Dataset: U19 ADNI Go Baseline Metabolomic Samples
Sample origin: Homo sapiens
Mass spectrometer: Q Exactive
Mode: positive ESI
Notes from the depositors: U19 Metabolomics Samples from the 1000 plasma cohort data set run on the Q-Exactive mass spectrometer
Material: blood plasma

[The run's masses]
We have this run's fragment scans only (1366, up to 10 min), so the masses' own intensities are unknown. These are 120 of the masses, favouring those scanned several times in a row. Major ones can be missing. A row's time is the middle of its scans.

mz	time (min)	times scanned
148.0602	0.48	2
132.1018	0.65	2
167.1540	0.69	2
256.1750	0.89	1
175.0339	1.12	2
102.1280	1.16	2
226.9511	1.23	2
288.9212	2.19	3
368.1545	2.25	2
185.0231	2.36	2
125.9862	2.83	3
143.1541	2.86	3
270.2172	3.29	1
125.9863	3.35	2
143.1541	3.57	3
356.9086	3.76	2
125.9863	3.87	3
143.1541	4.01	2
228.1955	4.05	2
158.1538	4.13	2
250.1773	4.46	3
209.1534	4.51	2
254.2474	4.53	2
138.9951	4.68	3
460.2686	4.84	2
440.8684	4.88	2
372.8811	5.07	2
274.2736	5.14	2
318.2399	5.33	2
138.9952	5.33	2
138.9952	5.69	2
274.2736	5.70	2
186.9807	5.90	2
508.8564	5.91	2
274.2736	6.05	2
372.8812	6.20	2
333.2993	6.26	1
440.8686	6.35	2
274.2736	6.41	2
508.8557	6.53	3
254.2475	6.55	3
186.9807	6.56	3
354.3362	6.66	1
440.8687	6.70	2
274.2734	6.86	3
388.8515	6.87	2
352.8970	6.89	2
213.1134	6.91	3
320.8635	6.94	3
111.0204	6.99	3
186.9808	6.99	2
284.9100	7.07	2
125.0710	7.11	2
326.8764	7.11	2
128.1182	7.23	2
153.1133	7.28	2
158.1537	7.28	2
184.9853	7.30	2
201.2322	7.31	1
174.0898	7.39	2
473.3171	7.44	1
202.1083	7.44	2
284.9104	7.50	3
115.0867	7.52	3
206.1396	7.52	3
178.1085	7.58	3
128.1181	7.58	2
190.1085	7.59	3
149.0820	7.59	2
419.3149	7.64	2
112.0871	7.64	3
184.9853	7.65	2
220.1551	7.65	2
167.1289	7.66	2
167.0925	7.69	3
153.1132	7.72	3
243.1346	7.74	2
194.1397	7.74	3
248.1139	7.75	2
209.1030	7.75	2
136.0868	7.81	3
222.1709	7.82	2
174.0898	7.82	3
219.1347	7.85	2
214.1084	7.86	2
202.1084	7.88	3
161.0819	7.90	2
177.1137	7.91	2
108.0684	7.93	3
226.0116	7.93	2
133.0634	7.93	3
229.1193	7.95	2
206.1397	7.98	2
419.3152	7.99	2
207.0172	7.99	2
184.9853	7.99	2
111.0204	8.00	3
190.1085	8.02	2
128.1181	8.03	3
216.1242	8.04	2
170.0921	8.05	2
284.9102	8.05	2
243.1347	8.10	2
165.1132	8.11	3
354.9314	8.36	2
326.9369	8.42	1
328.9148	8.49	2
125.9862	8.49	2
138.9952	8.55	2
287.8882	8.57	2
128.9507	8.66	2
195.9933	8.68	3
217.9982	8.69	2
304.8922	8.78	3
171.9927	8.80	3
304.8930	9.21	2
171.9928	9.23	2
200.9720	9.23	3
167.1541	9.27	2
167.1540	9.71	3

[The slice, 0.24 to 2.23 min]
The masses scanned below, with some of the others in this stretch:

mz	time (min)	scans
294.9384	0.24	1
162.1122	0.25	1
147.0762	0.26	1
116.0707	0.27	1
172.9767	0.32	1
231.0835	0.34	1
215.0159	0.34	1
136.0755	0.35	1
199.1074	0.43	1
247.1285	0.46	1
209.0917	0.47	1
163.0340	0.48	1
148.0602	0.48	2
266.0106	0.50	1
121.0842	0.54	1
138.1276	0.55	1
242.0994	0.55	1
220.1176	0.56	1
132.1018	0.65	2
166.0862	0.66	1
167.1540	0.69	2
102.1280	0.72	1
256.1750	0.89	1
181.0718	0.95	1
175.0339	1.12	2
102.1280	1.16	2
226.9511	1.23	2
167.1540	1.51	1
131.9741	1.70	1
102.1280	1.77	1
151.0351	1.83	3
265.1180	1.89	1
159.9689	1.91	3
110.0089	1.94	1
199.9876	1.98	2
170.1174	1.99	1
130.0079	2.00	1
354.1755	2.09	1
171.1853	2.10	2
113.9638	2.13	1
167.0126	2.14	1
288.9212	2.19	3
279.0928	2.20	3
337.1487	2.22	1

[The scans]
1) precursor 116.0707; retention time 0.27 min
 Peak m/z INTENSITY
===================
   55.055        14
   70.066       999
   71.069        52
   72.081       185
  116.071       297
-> Composition C5H10NO2+; not identified further. Confidence 1.00. Class: Carboxylic acids and derivatives. May be an in-source fragment.
Fragment ions: 116.071 C5H10NO2+ precursor; 72.081 C4H10N+ (loss of CO2); 70.066 C4H8N+ (loss of CH2O2)

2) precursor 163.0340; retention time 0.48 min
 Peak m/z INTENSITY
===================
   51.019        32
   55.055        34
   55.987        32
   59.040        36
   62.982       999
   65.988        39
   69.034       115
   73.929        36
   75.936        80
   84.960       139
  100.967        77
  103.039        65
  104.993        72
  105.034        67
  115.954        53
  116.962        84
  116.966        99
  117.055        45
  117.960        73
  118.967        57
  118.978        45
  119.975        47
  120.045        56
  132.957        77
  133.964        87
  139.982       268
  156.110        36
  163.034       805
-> Reads as inorganic or metal-containing ion. Confidence 0.65.

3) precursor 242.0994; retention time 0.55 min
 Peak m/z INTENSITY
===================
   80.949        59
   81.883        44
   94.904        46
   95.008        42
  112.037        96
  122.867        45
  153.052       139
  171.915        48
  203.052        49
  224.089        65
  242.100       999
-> [M+Na]+ of C9H17NO5; best candidate, uncertain: pantothenic acid, CC(C)(CO)C(O)C(=O)NCCC(=O)O.

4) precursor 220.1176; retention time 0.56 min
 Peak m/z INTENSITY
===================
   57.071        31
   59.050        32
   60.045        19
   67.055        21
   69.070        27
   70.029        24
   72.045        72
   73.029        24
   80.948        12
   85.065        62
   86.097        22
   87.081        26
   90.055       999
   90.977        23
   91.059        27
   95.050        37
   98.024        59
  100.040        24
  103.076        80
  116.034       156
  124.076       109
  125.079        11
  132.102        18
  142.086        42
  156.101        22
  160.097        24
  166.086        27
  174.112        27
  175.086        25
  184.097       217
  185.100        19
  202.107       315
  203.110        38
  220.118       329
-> Appears at about the same time as scan 3, and together they fit one molecule, C9H17NO5, as [M+Na]+ there and [M+H]+ here. Level 2: pantothenic acid | C9H17NO5 | [M+H]+ | C(C)(C)(CO)C(O)C(=O)NCCC(=O)O.
Fragment ions: 220.118 C9H18NO5+ precursor; 202.107 C9H16NO4+ (loss of H2O); 184.097 C9H14NO3+ (loss of 2 H2O); 174.112 C8H16NO3+ (loss of CH2O2); 166.086 C9H12NO2+ (loss of 3 H2O); 160.097 C7H14NO3+ from *CNC(=O)C(O)C(C)(C)CO; 156.101 C8H14NO2+ (loss of CH2O2 + H2O); 142.086 C7H12NO2+ (loss of C2H6O3); 124.076 C7H10NO+; 116.034 C4H6NO3+ from *C(=O)NCCC(=O)O; 103.076 C5H11O2+ from *C(O)C(C)(C)CO; 100.040 C4H6NO2+; 98.024 C4H4NO2+; 95.050 C6H7O+; 90.055 C3H8NO2+; 87.081 C5H11O+; 86.097 C5H12N+; 85.065 C5H9O+; 73.029 C3H5O2+; 72.045 C3H6NO+; 70.029 C3H4NO+; 69.070 C5H9+; 67.055 C5H7+; 59.050 C3H7O+; 57.071 C4H9+

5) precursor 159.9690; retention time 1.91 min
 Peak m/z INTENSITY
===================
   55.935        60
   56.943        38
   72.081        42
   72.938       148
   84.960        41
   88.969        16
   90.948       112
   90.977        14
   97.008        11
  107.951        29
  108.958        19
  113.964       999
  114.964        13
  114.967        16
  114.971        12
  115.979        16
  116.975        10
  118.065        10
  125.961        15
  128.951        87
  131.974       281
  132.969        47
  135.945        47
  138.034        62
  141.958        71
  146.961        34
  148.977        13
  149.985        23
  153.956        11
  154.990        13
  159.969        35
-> Reads as inorganic or metal-containing ion. Confidence 0.80.

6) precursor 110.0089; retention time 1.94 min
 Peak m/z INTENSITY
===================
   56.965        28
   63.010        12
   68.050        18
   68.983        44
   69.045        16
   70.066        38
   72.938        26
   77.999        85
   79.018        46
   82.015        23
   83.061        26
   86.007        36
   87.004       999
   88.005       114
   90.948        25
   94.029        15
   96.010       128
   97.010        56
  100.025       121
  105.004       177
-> Reads as magnesium adduct ion (MgC3H4NO2+). Confidence 0.94.

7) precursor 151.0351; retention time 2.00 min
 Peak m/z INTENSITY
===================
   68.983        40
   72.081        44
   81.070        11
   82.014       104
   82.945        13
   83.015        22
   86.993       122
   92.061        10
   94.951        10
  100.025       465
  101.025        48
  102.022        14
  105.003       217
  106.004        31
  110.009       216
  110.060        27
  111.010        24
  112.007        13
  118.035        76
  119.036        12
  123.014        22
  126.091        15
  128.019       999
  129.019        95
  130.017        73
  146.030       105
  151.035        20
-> Reads as magnesium adduct ion (MgC5H7N2O2+). Confidence 0.79.

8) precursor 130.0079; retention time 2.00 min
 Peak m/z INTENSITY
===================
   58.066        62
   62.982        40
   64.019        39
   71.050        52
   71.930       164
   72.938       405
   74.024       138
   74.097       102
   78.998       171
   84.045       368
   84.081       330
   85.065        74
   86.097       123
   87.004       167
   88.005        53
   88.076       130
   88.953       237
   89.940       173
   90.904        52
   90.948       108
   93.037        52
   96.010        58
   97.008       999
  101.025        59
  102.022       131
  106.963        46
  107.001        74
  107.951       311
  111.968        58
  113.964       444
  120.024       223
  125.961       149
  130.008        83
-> No confident match or formula.

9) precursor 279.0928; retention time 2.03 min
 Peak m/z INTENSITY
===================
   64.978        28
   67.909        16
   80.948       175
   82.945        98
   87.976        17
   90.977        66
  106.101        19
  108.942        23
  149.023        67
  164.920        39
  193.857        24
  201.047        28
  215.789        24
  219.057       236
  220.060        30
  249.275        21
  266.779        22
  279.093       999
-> Ion formula probably C18H16OP+. This scan alone may not settle the call.

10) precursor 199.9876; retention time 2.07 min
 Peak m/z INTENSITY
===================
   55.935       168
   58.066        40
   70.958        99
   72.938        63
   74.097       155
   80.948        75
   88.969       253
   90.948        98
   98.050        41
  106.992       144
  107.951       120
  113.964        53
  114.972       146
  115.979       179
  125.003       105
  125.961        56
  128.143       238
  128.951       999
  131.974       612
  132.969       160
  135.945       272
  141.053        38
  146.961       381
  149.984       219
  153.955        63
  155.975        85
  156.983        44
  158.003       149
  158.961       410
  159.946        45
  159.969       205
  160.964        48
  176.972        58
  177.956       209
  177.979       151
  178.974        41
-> Reads as inorganic or metal-containing ion. Confidence 0.80.

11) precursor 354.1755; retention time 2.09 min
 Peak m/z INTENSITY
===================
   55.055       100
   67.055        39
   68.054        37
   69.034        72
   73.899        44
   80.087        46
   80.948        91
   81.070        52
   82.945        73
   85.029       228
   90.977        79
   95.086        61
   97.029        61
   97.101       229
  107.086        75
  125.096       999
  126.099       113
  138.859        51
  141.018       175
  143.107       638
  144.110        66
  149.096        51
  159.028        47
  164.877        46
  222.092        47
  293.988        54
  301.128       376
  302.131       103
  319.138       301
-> Ion formula probably C14H28NO9+. Confidence 0.54.
Fragment ions: 319.138 C14H23O8+ (loss of H2O + NH3); 301.128 C14H21O7+ (loss of 2 H2O + NH3); 159.028 C6H7O5+; 149.096 C10H13O+; 143.107 C8H15O2+; 141.018 C6H5O4+; 125.096 C8H13O+; 107.086 C8H11+; 97.101 C7H13+; 97.029 C5H5O2+; 95.086 C7H11+; 85.029 C4H5O2+; 81.070 C6H9+; 69.034 C4H5O+; 55.055 C4H7+

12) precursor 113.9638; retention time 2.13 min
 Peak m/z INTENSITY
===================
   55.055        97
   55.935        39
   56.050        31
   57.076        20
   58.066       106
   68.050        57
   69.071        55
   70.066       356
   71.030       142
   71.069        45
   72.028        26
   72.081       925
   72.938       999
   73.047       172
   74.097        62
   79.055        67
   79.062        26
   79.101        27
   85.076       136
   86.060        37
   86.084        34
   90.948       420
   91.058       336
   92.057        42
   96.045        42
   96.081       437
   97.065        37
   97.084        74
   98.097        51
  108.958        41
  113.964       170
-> Reads as iron adduct ion (FeC2H4NO+). This scan alone may not settle the call. Confidence 0.95.

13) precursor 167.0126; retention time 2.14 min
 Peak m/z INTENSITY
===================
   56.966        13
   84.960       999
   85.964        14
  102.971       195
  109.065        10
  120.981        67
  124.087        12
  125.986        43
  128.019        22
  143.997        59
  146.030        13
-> Reads as inorganic or metal-containing ion. Confidence 0.80.

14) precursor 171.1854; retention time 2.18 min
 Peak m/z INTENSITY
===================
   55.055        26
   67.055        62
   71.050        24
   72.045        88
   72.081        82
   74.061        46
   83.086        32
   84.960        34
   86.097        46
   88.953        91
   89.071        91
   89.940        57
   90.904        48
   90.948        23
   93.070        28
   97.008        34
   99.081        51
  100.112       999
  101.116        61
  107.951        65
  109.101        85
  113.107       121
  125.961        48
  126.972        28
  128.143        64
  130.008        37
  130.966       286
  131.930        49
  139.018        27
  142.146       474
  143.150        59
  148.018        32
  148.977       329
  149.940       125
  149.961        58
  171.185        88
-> Likely formula C10H22N2 ([M+H]+, ion C10H23N2+). Confidence 0.87.
Possible structures for C10H22N2 [M+H]+ (probability): 0.17 N,N,N',N'-tetraethylethene-1,2-diamine, CCN(C=CN(CC)CC)CC; 0.83 none of these
Fragment ions: 171.185 C10H23N2+ precursor; 128.143 C8H18N+ (loss of C2H5N); 113.107 C6H13N2+ (loss of C4H10); 100.112 C6H14N+ (loss of C4H9N); 86.097 C5H12N+ (loss of C5H11N); 72.081 C4H10N+ (loss of C6H13N); 67.055 C5H7+

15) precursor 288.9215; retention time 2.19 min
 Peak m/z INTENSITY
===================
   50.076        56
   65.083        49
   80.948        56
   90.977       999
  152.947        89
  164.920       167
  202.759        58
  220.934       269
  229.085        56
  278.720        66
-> Reads as inorganic or metal-containing ion. Confidence 0.80.

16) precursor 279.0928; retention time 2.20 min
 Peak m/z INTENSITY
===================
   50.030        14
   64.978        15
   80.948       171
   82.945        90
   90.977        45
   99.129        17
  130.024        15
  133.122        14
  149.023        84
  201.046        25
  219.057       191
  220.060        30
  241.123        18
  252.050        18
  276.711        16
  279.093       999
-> Ion formula probably C18H16OP+. This scan alone may not settle the call.

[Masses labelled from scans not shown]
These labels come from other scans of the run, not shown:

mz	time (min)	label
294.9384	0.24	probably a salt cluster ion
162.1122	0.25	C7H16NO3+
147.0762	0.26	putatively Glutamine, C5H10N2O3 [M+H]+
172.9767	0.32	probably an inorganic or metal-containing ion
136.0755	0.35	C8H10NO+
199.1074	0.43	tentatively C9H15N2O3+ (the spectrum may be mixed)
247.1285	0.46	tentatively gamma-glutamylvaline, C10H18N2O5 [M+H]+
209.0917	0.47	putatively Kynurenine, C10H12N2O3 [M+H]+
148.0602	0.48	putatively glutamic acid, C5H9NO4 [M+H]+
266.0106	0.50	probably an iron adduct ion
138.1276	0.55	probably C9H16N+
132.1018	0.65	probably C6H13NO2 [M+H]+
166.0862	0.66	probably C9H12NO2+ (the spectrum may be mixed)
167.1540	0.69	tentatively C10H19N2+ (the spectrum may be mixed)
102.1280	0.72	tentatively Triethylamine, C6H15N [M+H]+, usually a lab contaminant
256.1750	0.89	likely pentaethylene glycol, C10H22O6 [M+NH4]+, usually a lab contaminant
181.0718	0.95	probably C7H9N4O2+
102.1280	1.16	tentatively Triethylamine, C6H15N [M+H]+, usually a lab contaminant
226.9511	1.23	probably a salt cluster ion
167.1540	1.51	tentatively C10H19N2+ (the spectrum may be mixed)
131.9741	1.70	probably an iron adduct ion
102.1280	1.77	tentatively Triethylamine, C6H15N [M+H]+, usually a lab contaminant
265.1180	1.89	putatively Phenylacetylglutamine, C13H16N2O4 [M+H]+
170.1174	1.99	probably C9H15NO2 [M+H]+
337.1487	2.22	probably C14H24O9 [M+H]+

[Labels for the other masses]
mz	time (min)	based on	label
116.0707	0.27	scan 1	C5H10NO2+
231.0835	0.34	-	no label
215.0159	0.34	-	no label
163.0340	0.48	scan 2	probably an inorganic or metal-containing ion
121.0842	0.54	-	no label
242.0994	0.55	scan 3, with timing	probably [M+Na]+ of the molecule that gives 220.1176 (putatively pantothenic acid)
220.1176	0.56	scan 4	putatively pantothenic acid, C9H17NO5 [M+H]+
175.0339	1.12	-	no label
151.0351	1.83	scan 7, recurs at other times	probably a magnesium adduct ion (perhaps background, or a peak's tail)
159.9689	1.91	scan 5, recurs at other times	probably an inorganic or metal-containing ion (perhaps background, or a peak's tail)
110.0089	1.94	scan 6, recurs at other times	probably a magnesium adduct ion (perhaps background, or a peak's tail)
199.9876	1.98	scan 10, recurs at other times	probably an inorganic or metal-containing ion (perhaps background, or a peak's tail)
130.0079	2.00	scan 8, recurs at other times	no label (perhaps background, or a peak's tail)
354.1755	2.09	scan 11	tentatively C14H28NO9+
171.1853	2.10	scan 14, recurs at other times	probably C10H22N2 [M+H]+ (perhaps background, or a peak's tail)
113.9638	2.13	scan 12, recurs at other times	probably an iron adduct ion (perhaps background, or a peak's tail)
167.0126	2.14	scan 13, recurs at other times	probably an inorganic or metal-containing ion (perhaps background, or a peak's tail)
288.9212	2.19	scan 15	probably an inorganic or metal-containing ion
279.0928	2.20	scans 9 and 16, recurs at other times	tentatively C18H16OP+ (perhaps background, or a peak's tail)

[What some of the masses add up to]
- At 0.56 min, 2 masses probably come from one molecule, putatively pantothenic acid (C9H17NO5): 220.1176 [M+H]+ and 242.0994 [M+Na]+.